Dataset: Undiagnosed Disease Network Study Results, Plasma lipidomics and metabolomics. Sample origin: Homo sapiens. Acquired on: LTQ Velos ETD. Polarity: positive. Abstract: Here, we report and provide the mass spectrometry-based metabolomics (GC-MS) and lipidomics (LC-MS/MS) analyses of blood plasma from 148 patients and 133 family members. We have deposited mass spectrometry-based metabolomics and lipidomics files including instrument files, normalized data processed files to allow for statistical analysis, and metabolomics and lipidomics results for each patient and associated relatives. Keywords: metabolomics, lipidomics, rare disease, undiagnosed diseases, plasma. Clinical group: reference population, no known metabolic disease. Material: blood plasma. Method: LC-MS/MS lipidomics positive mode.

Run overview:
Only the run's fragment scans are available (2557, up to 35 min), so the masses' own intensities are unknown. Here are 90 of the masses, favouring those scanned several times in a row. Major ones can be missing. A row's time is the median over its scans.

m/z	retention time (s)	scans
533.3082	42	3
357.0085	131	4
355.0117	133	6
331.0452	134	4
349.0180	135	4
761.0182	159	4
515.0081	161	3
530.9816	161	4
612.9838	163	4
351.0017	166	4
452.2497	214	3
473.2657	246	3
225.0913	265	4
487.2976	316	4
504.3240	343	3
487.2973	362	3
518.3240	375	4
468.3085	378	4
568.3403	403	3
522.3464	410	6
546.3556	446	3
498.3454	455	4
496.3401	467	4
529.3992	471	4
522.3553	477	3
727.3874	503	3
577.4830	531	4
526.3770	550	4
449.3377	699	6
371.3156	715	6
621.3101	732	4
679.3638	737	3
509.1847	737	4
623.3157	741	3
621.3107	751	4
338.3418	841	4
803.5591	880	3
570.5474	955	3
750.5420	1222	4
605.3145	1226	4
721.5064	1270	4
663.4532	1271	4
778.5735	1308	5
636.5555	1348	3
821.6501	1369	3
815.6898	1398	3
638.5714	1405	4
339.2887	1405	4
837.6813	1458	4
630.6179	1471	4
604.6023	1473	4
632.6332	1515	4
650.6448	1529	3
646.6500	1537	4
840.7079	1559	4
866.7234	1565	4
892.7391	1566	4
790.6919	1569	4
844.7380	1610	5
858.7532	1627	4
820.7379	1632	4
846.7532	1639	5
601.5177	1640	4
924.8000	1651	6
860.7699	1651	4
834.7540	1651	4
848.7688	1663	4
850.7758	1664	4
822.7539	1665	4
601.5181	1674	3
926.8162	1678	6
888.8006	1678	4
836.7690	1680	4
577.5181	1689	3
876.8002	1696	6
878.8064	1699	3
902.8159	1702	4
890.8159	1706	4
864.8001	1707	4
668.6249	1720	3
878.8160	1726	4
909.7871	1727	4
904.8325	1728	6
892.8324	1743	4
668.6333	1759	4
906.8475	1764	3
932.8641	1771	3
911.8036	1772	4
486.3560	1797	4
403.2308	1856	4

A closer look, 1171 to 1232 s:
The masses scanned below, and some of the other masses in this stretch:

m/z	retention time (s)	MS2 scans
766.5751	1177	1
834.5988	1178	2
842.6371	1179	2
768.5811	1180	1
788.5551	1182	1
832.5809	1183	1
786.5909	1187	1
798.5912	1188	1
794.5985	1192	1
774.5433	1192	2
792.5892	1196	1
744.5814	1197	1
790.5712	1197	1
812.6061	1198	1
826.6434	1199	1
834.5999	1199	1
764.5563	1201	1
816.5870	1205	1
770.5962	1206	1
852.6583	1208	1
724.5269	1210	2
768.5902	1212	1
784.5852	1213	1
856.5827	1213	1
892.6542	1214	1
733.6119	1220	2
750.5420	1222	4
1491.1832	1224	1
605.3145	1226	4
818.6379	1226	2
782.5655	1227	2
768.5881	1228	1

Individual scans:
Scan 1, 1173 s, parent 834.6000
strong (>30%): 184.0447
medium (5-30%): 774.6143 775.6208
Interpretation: Best ion formula, uncertain: C48H85NO8P+. A better scan would help confirm this.

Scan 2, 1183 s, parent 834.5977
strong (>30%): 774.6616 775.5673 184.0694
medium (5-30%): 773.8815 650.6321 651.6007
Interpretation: Composition C48H85NO8P+; not identified further. A better scan would help confirm this.

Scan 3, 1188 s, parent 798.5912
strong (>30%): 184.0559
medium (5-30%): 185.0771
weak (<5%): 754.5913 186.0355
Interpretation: Best ion formula, uncertain: C45H83NO8P+. What was isolated is the M+2 isotope of that ion.

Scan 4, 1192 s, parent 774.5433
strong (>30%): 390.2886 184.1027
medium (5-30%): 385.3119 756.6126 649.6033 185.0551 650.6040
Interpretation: Composition C45H77NO7P+; not identified further. Estimated probability 0.98. Class: Glycerophospholipids. A better scan would help confirm this.
Fragment ions:
385.3119 C26H41O2+

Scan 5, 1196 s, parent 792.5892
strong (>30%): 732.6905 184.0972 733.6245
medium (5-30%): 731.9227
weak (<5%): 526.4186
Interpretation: Best ion formula, uncertain: C46H83NO7P+. Much of the strong signal is not assigned to this ion.

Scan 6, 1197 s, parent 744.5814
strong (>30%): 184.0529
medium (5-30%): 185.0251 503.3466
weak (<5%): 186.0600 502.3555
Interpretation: Tentatively the lipid PC O-34:3 (C42H80NO7P, [M+H]+). What was isolated is the M+2 isotope of that ion. Estimated probability 0.54.

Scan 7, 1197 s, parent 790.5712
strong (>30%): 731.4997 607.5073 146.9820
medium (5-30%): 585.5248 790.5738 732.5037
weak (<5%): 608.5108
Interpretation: Likely formula C44H82NO7P ([M+Na]+, ion C44H82NNaO7P+). Estimated probability 0.75.
Fragment ions:
146.9820 C2H5NaO4P+
585.5248 C39H69O3+
731.4997 C41H73NaO7P+
790.5738 C44H82NNaO7P+ (precursor)

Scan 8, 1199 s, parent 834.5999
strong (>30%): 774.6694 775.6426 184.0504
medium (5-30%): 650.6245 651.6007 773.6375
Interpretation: Composition C48H85NO8P+; not identified further. A better scan would help confirm this. Much of the strong signal is not assigned to this ion.

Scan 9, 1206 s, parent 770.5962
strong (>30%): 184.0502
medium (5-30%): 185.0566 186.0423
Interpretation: Best ion formula, uncertain: C47H80NO7+. A better scan would help confirm this.

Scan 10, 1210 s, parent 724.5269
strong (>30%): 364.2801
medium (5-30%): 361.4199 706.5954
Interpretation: Best ion formula, uncertain: C41H75NO7P+. A better scan would help confirm this.

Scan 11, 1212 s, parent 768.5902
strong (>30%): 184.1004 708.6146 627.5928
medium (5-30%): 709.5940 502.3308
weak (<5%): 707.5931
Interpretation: Likely the lipid PC 36:2 (C44H84NO8P, [M+H-H2O]+). Estimated probability 0.75.
Fragment ions:
502.3308 C26H49NO6P+

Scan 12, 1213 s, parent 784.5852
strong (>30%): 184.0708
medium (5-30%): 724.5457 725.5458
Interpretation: Composition C44H83NO8P+; not identified further.

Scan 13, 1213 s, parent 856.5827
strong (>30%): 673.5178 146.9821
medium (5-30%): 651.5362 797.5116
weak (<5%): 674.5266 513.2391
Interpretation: Tentatively the lipid PC 40:6 (C48H84NO8P, [M+Na]+). Estimated probability 0.61.
Fragment ions:
146.9821 C2H5NaO4P+
513.2391 C27H39NaO6P+
651.5362 C43H71O4+
797.5116 C45H75NaO8P+

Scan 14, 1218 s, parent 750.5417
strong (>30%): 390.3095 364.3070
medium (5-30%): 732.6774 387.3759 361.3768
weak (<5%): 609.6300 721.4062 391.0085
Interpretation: Composition C43H77NO7P+; not identified further. A better scan would help confirm this.

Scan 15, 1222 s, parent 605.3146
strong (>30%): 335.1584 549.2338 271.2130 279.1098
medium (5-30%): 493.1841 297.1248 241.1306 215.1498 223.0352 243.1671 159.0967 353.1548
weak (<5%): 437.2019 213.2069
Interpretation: Composition C33H51O6P2+; not identified further. A better scan would help confirm this.

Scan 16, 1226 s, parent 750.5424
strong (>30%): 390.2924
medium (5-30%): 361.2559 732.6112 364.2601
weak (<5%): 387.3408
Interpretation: Best ion formula, uncertain: C43H77NO7P+. A better scan would help confirm this. Estimated probability 0.79.
Fragment ions:
364.2601 C18H39NO4P+

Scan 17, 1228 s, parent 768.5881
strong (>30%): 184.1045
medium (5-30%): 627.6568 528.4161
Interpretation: Best ion formula, uncertain: C44H83NO7P+. Much of the strong signal is not assigned to this ion.

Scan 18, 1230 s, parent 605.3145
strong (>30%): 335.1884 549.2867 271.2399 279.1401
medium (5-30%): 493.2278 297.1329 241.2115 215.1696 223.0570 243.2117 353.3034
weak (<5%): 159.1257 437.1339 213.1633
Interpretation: Composition C33H51O6P2+; not identified further. A better scan would help confirm this.

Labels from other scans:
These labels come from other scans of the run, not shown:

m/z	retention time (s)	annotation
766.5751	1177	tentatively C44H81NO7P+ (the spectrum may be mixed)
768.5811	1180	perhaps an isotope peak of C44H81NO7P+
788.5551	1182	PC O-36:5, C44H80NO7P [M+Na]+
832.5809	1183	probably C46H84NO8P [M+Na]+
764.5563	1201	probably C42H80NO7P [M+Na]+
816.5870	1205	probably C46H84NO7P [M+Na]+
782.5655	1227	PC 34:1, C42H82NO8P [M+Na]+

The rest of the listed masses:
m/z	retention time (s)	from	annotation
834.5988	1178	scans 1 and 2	tentatively C48H85NO8P+
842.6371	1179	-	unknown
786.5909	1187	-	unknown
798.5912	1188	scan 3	perhaps an isotope peak of C45H83NO8P+
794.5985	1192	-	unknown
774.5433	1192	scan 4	probably C45H77NO7P+
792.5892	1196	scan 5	tentatively C46H83NO7P+ (the spectrum may be mixed)
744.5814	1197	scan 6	perhaps an isotope peak of C42H81NO7P+
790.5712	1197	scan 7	probably C44H82NO7P [M+Na]+
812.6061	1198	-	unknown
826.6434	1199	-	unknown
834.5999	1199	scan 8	probably C48H85NO8P+ (the spectrum may be mixed)
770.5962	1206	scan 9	tentatively C47H80NO7+
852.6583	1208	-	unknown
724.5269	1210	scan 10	tentatively C41H75NO7P+
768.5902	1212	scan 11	likely PC 36:2, C44H84NO8P [M+H-H2O]+
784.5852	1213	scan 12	probably C44H83NO8P+
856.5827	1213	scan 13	tentatively PC 40:6, C48H84NO8P [M+Na]+
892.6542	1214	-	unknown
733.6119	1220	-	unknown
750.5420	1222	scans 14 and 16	probably C43H77NO7P+
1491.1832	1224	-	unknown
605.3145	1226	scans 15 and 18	probably C33H51O6P2+
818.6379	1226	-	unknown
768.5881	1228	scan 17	tentatively C44H83NO7P+ (the spectrum may be mixed)